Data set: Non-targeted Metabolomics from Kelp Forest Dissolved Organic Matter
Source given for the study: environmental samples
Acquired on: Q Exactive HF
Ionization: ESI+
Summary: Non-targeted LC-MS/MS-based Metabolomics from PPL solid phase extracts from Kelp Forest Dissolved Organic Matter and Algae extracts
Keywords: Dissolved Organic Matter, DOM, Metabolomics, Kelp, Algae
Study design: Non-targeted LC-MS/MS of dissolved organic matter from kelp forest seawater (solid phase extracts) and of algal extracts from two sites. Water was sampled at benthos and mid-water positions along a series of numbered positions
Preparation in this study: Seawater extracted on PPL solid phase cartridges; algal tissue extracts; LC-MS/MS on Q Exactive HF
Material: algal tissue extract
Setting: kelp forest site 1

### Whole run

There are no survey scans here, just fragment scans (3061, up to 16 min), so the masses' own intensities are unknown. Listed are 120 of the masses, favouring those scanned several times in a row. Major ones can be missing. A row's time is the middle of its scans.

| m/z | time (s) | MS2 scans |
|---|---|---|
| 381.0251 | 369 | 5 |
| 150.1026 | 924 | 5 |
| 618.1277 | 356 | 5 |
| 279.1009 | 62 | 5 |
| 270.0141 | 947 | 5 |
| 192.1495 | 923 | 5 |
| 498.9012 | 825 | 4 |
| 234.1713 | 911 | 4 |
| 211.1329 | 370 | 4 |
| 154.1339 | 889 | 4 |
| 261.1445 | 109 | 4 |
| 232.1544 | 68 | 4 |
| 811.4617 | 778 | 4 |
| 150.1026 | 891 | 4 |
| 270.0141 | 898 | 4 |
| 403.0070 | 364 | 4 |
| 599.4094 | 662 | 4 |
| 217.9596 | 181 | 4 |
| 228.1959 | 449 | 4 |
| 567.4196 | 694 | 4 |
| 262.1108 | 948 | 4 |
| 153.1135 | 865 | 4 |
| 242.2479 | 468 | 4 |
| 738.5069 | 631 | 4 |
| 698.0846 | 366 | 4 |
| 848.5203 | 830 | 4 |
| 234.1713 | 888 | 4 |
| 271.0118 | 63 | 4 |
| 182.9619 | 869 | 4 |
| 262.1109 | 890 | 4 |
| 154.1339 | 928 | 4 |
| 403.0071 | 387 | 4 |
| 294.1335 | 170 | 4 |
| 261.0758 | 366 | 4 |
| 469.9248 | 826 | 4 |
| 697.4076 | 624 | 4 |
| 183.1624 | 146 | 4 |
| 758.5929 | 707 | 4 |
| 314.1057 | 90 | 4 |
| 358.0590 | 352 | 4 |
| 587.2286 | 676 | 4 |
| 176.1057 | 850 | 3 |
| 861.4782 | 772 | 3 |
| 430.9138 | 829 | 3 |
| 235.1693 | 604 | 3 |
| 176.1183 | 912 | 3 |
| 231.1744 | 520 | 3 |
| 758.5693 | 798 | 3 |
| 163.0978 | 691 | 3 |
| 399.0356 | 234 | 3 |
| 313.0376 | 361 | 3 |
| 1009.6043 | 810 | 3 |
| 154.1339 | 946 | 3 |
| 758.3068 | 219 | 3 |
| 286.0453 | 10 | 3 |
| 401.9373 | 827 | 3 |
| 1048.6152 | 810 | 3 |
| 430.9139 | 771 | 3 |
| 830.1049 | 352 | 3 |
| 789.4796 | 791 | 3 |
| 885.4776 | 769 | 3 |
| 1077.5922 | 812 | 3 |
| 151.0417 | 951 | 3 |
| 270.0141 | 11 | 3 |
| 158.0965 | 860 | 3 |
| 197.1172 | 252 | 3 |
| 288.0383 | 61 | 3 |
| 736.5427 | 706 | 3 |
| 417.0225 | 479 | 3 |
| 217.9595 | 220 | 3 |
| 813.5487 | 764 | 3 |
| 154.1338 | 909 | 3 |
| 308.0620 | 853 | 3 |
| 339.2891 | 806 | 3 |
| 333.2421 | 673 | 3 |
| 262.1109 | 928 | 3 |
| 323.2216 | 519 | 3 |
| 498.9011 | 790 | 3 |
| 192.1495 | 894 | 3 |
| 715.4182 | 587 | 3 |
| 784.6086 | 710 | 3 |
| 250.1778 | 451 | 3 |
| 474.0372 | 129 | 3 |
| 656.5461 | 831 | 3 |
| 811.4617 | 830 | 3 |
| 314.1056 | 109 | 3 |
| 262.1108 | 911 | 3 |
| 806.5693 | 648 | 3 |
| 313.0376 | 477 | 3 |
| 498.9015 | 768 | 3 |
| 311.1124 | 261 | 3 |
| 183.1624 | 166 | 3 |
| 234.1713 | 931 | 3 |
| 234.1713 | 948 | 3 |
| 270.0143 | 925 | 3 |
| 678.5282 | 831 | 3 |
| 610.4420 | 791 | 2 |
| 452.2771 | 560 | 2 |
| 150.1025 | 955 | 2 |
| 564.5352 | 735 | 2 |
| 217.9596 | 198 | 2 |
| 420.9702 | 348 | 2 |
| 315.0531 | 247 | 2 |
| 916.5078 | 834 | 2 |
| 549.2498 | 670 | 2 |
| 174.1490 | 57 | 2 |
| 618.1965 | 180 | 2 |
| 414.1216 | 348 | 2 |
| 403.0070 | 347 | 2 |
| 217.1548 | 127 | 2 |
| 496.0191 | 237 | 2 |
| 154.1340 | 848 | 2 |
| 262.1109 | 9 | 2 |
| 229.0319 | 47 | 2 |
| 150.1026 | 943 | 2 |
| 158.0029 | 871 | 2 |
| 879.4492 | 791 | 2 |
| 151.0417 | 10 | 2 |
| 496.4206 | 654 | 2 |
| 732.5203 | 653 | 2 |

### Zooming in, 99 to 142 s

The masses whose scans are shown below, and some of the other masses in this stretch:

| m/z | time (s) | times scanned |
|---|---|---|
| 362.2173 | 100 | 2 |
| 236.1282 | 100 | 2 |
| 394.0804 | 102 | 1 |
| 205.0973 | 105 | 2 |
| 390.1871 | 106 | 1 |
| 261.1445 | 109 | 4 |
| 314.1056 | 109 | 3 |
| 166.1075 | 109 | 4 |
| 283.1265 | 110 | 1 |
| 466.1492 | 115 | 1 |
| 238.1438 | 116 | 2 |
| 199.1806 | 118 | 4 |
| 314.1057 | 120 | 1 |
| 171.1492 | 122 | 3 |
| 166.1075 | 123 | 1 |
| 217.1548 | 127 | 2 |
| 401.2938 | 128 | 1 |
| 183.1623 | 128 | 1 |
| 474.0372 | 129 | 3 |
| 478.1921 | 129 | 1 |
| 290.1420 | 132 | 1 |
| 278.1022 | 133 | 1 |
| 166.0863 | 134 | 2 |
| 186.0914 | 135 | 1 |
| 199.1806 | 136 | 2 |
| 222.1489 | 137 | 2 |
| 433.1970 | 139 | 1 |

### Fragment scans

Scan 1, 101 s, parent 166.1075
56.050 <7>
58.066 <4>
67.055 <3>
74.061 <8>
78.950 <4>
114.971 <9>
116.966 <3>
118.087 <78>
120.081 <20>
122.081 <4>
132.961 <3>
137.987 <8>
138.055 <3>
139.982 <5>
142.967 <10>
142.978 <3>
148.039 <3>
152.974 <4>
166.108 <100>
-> The ion is C6H16NO4+.
Annotated peaks:
- 56.050 C3H6N+
- 58.066 C3H8N+
- 74.061 C3H8NO+ (loss of C3H8O3)
- 118.087 C5H12NO2+ (loss of CH4O2)
- 122.081 C4H12NO3+ (loss of C2H4O)
- 166.108 C6H16NO4+ (precursor)
Structure candidates for C6H15NO4 [M+H]+, most likely first:
- 2-hydroxy-N,N-bis(2-hydroxyethyl)ethanamine oxide, [O-][N+](CCO)(CCO)CCO, p=45%
- something else, p=55%

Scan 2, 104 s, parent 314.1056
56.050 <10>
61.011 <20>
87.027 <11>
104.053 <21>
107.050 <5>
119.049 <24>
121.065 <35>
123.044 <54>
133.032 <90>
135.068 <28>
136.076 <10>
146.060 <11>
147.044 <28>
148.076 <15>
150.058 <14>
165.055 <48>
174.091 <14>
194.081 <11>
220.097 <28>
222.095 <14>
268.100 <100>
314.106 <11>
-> Likely CSCCC(NC(Cc1ccc(O)cc1)C(=O)O)C(=O)O (C14H19NO5S, [M+H]+).
Annotated peaks:
- 56.050 C3H6N+
- 61.011 C2H5S+
- 87.027 C4H7S+
- 104.053 C4H10NS+
- 107.050 C7H7O+ hydroxybenzyl
- 119.049 C8H7O+
- 121.065 C8H9O+
- 123.044 C7H7O2+
- 133.032 C5H9O2S+ (piece *C(CCSC)C(=O)O)
- 135.068 C8H9NO+•
- 136.076 C8H10NO+ tyrosine immonium
- 146.060 C9H8NO+
- 147.044 C9H7O2+
- 148.076 C9H10NO+
- 150.058 C5H12NO2S+ (piece *NC(CCSC)C(=O)O)
- 165.055 C9H9O3+ (piece *C(Cc1ccc(O)cc1)C(=O)O)
- 174.091 C11H12NO+
- 194.081 C10H12NO3+
- 220.097 C12H14NO3+ (loss of C2H6O2S)
- 222.095 C12H16NOS+ (loss of C2H4O4)
- 268.100 C13H18NO3S+ (loss of CH2O2)
- 314.106 C14H20NO5S+ (precursor)
Structure candidates for C14H19NO5S [M+H]+, most likely first:
- CSCCC(NC(Cc1ccc(O)cc1)C(=O)O)C(=O)O, p=70%
- something else, p=30%

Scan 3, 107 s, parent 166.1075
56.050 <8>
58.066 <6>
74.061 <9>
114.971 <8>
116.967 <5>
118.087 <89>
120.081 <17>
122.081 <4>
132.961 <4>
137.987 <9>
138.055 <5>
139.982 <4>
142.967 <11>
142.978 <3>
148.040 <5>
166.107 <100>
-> The ion is C6H16NO4+.
Annotated peaks:
- 56.050 C3H6N+
- 58.066 C3H8N+
- 74.061 C3H8NO+ (loss of C3H8O3)
- 118.087 C5H12NO2+ (loss of CH4O2)
- 122.081 C4H12NO3+ (loss of C2H4O)
- 166.107 C6H16NO4+ (precursor)
Structure candidates for C6H15NO4 [M+H]+, most likely first:
- 2-hydroxy-N,N-bis(2-hydroxyethyl)ethanamine oxide, [O-][N+](CCO)(CCO)CCO, p=45%
- something else, p=55%

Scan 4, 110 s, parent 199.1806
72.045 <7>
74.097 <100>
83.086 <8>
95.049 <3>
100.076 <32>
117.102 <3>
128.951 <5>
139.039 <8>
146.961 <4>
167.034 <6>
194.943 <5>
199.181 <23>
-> Likely formula C11H22N2O ([M+H]+, ion C11H23N2O+).
Annotated peaks:
- 72.045 C3H6NO+
- 74.097 C4H12N+
- 83.086 C6H11+
- 100.076 C5H10NO+ (loss of C6H13N)
- 199.181 C11H23N2O+ (precursor)
Structure candidates for C11H22N2O [M+H]+, most likely first:
- 3-cyclohexyl-1,1-diethylurea, CCN(CC)C(=O)NC1CCCCC1, p=20%
- something else, p=80%

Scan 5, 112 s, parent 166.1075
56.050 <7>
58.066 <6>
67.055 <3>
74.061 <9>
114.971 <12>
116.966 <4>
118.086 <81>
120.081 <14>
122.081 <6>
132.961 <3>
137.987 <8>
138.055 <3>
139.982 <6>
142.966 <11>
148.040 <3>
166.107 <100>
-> The ion is C6H16NO4+.
Annotated peaks:
- 56.050 C3H6N+
- 58.066 C3H8N+
- 74.061 C3H8NO+ (loss of C3H8O3)
- 118.086 C5H12NO2+ (loss of CH4O2)
- 122.081 C4H12NO3+ (loss of C2H4O)
- 166.107 C6H16NO4+ (precursor)
Structure candidates for C6H15NO4 [M+H]+, most likely first:
- 2-hydroxy-N,N-bis(2-hydroxyethyl)ethanamine oxide, [O-][N+](CCO)(CCO)CCO, p=45%
- something else, p=55%

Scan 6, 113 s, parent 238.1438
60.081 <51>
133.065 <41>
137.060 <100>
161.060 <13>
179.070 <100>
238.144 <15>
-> The ion is C13H20NO3+.
Annotated peaks:
- 60.081 C3H10N+
- 133.065 C9H9O+
- 137.060 C8H9O2+
- 161.060 C10H9O2+
- 179.070 C10H11O3+ (loss of C3H9N)
- 238.144 C13H20NO3+ (precursor)

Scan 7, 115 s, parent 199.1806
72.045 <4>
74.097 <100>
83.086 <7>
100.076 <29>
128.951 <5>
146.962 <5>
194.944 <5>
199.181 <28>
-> Likely formula C11H22N2O ([M+H]+, ion C11H23N2O+). Class: Organic carbonic acids and derivatives.
Annotated peaks:
- 72.045 C3H6NO+
- 74.097 C4H12N+
- 83.086 C6H11+
- 100.076 C5H10NO+ (loss of C6H13N)
- 199.181 C11H23N2O+ (precursor)
Structure candidates for C11H22N2O [M+H]+, most likely first:
- 3-cyclohexyl-1,1-diethylurea, CCN(CC)C(=O)NC1CCCCC1, p=20%
- something else, p=80%

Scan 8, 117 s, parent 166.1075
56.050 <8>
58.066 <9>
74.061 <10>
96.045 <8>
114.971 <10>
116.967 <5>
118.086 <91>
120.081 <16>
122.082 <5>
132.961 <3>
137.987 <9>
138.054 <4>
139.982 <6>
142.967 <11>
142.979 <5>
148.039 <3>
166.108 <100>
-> The ion is C6H16NO4+.
Annotated peaks:
- 56.050 C3H6N+
- 58.066 C3H8N+
- 74.061 C3H8NO+ (loss of C3H8O3)
- 96.045 C5H6NO+
- 118.086 C5H12NO2+ (loss of CH4O2)
- 122.082 C4H12NO3+ (loss of C2H4O)
- 166.108 C6H16NO4+ (precursor)
Structure candidates for C6H15NO4 [M+H]+, most likely first:
- 2-hydroxy-N,N-bis(2-hydroxyethyl)ethanamine oxide, [O-][N+](CCO)(CCO)CCO, p=45%
- something else, p=55%

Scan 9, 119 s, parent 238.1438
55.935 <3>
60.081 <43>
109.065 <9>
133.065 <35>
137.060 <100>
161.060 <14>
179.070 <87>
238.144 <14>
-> Likely formula C13H20NO3 ([M]+, ion C13H20NO3+).
Annotated peaks:
- 60.081 C3H10N+
- 109.065 C7H9O+
- 133.065 C9H9O+
- 137.060 C8H9O2+
- 161.060 C10H9O2+
- 179.070 C10H11O3+ (loss of C3H9N)
- 238.144 C13H20NO3+ (precursor)
Structure candidates for C13H20NO3 [M]+, most likely first:
- COC(=O)C(Cc1ccc(O)cc1)[N+](C)(C)C (in silico), p=22%
- something else, p=78%

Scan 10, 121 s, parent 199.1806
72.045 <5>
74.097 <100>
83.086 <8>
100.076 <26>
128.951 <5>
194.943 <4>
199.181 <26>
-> Likely formula C11H22N2O ([M+H]+, ion C11H23N2O+).
Annotated peaks:
- 72.045 C3H6NO+
- 74.097 C4H12N+
- 83.086 C6H11+
- 100.076 C5H10NO+ (loss of C6H13N)
- 199.181 C11H23N2O+ (precursor)
Structure candidates for C11H22N2O [M+H]+, most likely first:
- 3-cyclohexyl-1,1-diethylurea, CCN(CC)C(=O)NC1CCCCC1, p=45%
- something else, p=55%

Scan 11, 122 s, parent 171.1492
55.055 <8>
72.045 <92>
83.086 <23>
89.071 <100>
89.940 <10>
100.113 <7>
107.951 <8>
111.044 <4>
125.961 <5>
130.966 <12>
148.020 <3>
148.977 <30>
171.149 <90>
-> The ion is C9H19N2O+. Possibly formed in the source.
Annotated peaks:
- 55.055 C4H7+
- 72.045 C3H6NO+ (loss of C6H13N)
- 83.086 C6H11+ (loss of C3H8N2O)
- 89.071 C3H9N2O+ (loss of C6H10)
- 100.113 C6H14N+ (loss of C3H5NO)
- 171.149 C9H19N2O+ (precursor)

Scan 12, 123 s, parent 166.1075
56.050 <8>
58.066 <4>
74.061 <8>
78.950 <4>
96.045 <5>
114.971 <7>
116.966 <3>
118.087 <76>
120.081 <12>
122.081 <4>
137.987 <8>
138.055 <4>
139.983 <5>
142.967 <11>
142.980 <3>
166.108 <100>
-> The ion is C6H16NO4+.
Annotated peaks:
- 56.050 C3H6N+
- 58.066 C3H8N+
- 74.061 C3H8NO+ (loss of C3H8O3)
- 96.045 C5H6NO+
- 118.087 C5H12NO2+ (loss of CH4O2)
- 122.081 C4H12NO3+ (loss of C2H4O)
- 166.108 C6H16NO4+ (precursor)
Structure candidates for C6H15NO4 [M+H]+, most likely first:
- 2-hydroxy-N,N-bis(2-hydroxyethyl)ethanamine oxide, [O-][N+](CCO)(CCO)CCO, p=45%
- something else, p=55%

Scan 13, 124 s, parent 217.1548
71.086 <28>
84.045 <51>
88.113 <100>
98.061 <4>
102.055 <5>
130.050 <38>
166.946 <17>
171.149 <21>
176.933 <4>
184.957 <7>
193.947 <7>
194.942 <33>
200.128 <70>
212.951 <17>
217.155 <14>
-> Likely formula C10H20N2O3 ([M+H]+, ion C10H21N2O3+).
Annotated peaks:
- 71.086 C5H11+
- 84.045 C4H6NO+
- 88.113 C5H14N+
- 102.055 C4H8NO2+
- 130.050 C5H8NO3+ (loss of C5H13N)
- 171.149 C9H19N2O+ (loss of CH2O2)
- 200.128 C10H18NO3+ (loss of NH3)
- 217.155 C10H21N2O3+ (precursor)
Structure candidates for C10H20N2O3 [M+H]+, most likely first:
- 2-amino-5-oxo-5-(pentylamino)pentanoic acid, CCCCCNC(=O)CCC(N)C(=O)O, p=16%
- CC(C)CCNC(=O)CCC(N)C(=O)O (in silico), p=4%
- 2-amino-5-(2-methylbutylamino)-5-oxopentanoic acid, CCC(C)CNC(=O)CCC(N)C(=O)O (in silico), p=3%
- something else, p=77%

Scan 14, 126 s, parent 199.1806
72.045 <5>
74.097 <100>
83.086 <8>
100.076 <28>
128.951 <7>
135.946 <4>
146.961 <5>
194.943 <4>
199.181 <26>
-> Likely formula C11H22N2O ([M+H]+, ion C11H23N2O+).
Annotated peaks:
- 72.045 C3H6NO+
- 74.097 C4H12N+
- 83.086 C6H11+
- 100.076 C5H10NO+ (loss of C6H13N)
- 199.181 C11H23N2O+ (precursor)
Structure candidates for C11H22N2O [M+H]+, most likely first:
- 3-cyclohexyl-1,1-diethylurea, CCN(CC)C(=O)NC1CCCCC1, p=13%
- something else, p=87%

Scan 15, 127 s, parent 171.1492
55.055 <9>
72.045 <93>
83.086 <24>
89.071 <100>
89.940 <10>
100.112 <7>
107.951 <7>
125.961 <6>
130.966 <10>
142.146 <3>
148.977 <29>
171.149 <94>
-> The ion is C9H19N2O+. Possibly formed in the source.
Annotated peaks:
- 55.055 C4H7+
- 72.045 C3H6NO+ (loss of C6H13N)
- 83.086 C6H11+ (loss of C3H8N2O)
- 89.071 C3H9N2O+ (loss of C6H10)
- 100.112 C6H14N+ (loss of C3H5NO)
- 171.149 C9H19N2O+ (precursor)

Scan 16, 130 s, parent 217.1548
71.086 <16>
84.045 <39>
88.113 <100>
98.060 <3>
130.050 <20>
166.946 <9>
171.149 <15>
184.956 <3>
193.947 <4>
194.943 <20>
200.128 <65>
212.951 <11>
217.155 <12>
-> Likely formula C10H20N2O3 ([M+H]+, ion C10H21N2O3+). Class: Carboxylic acids and derivatives.
Annotated peaks:
- 71.086 C5H11+
- 84.045 C4H6NO+
- 88.113 C5H14N+
- 130.050 C5H8NO3+ (loss of C5H13N)
- 171.149 C9H19N2O+ (loss of CH2O2)
- 200.128 C10H18NO3+ (loss of NH3)
- 217.155 C10H21N2O3+ (precursor)
Structure candidates for C10H20N2O3 [M+H]+, most likely first:
- 2-amino-5-oxo-5-(pentylamino)pentanoic acid, CCCCCNC(=O)CCC(N)C(=O)O, p=16%
- CC(C)CCNC(=O)CCC(N)C(=O)O (in silico), p=4%
- 2-amino-5-(2-methylbutylamino)-5-oxopentanoic acid, CCC(C)CNC(=O)CCC(N)C(=O)O (in silico), p=3%
- something else, p=77%

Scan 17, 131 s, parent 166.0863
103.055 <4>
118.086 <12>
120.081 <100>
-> The ion is C9H12NO2+.
Annotated peaks:
- 120.081 C8H10N+ (loss of CH2O2)

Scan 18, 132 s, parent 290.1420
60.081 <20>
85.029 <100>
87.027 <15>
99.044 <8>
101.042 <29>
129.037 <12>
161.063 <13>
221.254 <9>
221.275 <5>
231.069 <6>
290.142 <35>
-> The ion is C13H24NO4S+.
Annotated peaks:
- 60.081 C3H10N+
- 85.029 C4H5O2+
- 87.027 C4H7S+
- 99.044 C5H7O2+
- 101.042 C5H9S+
- 129.037 C6H9OS+
- 161.063 C7H13O2S+
- 231.069 C10H15O4S+ (loss of C3H9N)
- 290.142 C13H24NO4S+ (precursor)
Structure candidates for C13H23NO4S [M+H]+, most likely first:
- C[N+](C)(C)CC(CC(=O)[O-])OC(=O)CC1(CS)CC1 (in silico), p=14%
- CC(=S)C(C)CC(=O)OC(CC(=O)[O-])C[N+](C)(C)C, p=8%
- something else, p=78%

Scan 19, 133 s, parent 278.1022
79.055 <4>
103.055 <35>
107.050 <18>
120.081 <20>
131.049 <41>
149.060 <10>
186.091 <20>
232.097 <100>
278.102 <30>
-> Likely formula C14H15NO5 ([M+H]+, ion C14H16NO5+).
Annotated peaks:
- 79.055 C6H7+
- 103.055 C8H7+
- 107.050 C7H7O+
- 120.081 C8H10N+
- 131.049 C9H7O+
- 149.060 C9H9O2+
- 186.091 C12H12NO+ (loss of C2H4O4)
- 232.097 C13H14NO3+ (loss of CH2O2)
- 278.102 C14H16NO5+ (precursor)
Structure candidates, most likely first:
- O=C(O)C1CCC(=O)N1C(Cc1ccccc1)C(=O)O as [M+H]+ (in silico), p=17%
- 2-[[(1R)-1-carboxy-2-phenylethyl]amino]pentanedioic acid, O=C(O)CCC(NC(Cc1ccccc1)C(=O)O)C(=O)O as [M+H-H2O]+, p=7%
- O=C(O)C1CC(=O)N(C(Cc2ccccc2)C(=O)O)C1 as [M+H]+, p=5%
- CC(=CC(=O)O)C(=O)NC(Cc1ccccc1)C(=O)O as [M+H]+, p=4%
- something else, p=67%

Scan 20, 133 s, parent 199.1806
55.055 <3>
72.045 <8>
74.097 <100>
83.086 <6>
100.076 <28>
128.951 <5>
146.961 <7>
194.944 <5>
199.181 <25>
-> Likely formula C11H22N2O ([M+H]+, ion C11H23N2O+).
Annotated peaks:
- 72.045 C3H6NO+
- 74.097 C4H12N+
- 83.086 C6H11+
- 100.076 C5H10NO+ (loss of C6H13N)
- 199.181 C11H23N2O+ (precursor)
Structure candidates for C11H22N2O [M+H]+, most likely first:
- 3-cyclohexyl-1,1-diethylurea, CCN(CC)C(=O)NC1CCCCC1, p=20%
- something else, p=80%

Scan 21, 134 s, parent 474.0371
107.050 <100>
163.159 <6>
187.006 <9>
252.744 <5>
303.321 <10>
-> By mass alone: 107.050 C7H7O+. Tentative formulas, best first: C22H21BrNO4S+, score 0.08. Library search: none.

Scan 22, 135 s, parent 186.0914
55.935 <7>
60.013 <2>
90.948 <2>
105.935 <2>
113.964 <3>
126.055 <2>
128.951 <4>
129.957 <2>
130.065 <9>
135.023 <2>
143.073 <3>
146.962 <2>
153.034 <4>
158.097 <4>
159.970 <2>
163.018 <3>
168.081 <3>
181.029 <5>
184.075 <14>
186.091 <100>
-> Mass differences fit H2O to 168.081, CO to 158.097. By mass alone: 158.097 C11H12N+, 130.065 C9H8N+. Commonly read as 130.065 (indole methylene), though other structures fit. No formula scored well. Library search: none.

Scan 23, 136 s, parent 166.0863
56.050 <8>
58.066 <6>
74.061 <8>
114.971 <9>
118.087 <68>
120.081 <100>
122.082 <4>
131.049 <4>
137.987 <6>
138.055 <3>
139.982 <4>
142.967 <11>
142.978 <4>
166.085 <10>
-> Likely formula C9H11NO2 ([M+H]+, ion C9H12NO2+).
Annotated peaks:
- 56.050 C3H6N+
- 58.066 C3H8N+
- 74.061 C3H8NO+ (loss of C6H4O)
- 120.081 C8H10N+ (loss of CH2O2)
- 166.085 C9H12NO2+ (precursor)
Structure candidates, most likely first:
- Cinnamic acid, O=C(O)C=Cc1ccccc1 as [M+NH4]+, p=13%
- Phenylalanine, NC(Cc1ccccc1)C(=O)O as [M+H]+, p=5%
- something else, p=82%

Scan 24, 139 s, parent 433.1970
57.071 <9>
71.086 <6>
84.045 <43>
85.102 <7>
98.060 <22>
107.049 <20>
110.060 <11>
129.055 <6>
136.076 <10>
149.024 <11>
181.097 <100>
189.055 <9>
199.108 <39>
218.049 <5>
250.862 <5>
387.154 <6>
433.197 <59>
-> By mass alone: 136.076 C8H10NO+, 129.055 C6H9O3+, 110.060 C6H8NO+, 107.049 C7H7O+, 98.060 C5H8NO+, 85.102 C6H13+, 84.045 C4H6NO+, 71.086 C5H11+. Commonly read as 84.045 (glutamate or glutamine fragment), though other structures fit. No formula scored well. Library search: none.

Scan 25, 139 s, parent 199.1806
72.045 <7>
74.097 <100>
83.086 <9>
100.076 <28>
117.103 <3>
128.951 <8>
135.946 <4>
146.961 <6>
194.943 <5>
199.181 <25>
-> Likely formula C11H22N2O ([M+H]+, ion C11H23N2O+).
Annotated peaks:
- 72.045 C3H6NO+
- 74.097 C4H12N+
- 83.086 C6H11+
- 100.076 C5H10NO+ (loss of C6H13N)
- 199.181 C11H23N2O+ (precursor)
Structure candidates for C11H22N2O [M+H]+, most likely first:
- 3-cyclohexyl-1,1-diethylurea, CCN(CC)C(=O)NC1CCCCC1, p=45%
- something else, p=55%

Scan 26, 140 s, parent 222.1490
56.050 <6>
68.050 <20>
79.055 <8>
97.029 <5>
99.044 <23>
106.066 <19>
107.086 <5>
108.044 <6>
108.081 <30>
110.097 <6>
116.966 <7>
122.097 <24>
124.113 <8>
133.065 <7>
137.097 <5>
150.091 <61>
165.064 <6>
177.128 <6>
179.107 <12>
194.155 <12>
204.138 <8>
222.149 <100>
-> The ion is C13H20NO2+.
Annotated peaks:
- 56.050 C3H6N+
- 68.050 C4H6N+
- 79.055 C6H7+
- 97.029 C5H5O2+
- 99.044 C5H7O2+
- 106.066 C7H8N+
- 107.086 C8H11+
- 108.044 C6H6NO+
- 108.081 C7H10N+
- 110.097 C7H12N+
- 122.097 C8H12N+
- 124.113 C8H14N+ (loss of C5H6O2)
- 133.065 C9H9O+ (loss of C4H11NO)
- 137.097 C9H13O+ (loss of C4H7NO)
- 150.091 C9H12NO+ (loss of C4H8O)
- 177.128 C12H17O+ (loss of CH3NO)
- 179.107 C11H15O2+ (loss of C2H5N)
- 194.155 C12H20NO+ (loss of CO)
- 204.138 C13H18NO+ (loss of H2O)
- 222.149 C13H20NO2+ (precursor)

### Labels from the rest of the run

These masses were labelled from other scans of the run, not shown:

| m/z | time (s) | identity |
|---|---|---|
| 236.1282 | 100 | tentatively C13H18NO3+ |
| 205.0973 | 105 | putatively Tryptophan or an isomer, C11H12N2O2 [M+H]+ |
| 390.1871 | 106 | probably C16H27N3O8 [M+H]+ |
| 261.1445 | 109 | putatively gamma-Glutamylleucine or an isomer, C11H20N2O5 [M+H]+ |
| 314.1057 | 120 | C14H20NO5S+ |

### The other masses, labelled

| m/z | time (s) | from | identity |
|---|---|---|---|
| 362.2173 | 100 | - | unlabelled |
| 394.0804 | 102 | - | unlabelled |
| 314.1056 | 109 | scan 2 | likely CSCCC(NC(Cc1ccc(O)cc1)C(=O)O)C(=O)O, C14H19NO5S [M+H]+ |
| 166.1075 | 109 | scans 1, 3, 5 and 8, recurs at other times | C6H16NO4+ (perhaps background, or a peak's tail) |
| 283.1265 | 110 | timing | probably [M+Na]+ of the molecule that gives 261.1445 (putatively gamma-Glutamylleucine or an isomer) |
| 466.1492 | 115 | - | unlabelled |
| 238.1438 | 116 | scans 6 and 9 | probably C13H20NO3 [M]+ |
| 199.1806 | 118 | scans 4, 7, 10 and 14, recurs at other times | probably C11H22N2O [M+H]+ (perhaps background, or a peak's tail) |
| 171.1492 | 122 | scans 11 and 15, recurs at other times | C9H19N2O+ (perhaps background, or a peak's tail) |
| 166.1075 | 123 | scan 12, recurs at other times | C6H16NO4+ (perhaps background, or a peak's tail) |
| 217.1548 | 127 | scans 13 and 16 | probably C10H20N2O3 [M+H]+ |
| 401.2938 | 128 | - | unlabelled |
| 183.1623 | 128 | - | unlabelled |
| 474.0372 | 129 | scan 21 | unlabelled |
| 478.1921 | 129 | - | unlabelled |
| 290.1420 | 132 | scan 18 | C13H24NO4S+ |
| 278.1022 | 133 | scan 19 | probably C14H15NO5 [M+H]+ |
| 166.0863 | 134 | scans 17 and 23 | probably C9H11NO2 [M+H]+ |
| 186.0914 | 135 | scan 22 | unlabelled |
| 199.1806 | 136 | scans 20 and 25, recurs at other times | probably C11H22N2O [M+H]+ (perhaps background, or a peak's tail) |
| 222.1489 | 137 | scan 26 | C13H20NO2+ |
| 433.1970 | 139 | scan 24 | unlabelled |

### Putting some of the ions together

- At 109 s, 2 masses probably come from one molecule, putatively gamma-Glutamylleucine or an isomer (C11H20N2O5): 261.1445 [M+H]+ and 283.1265 [M+Na]+.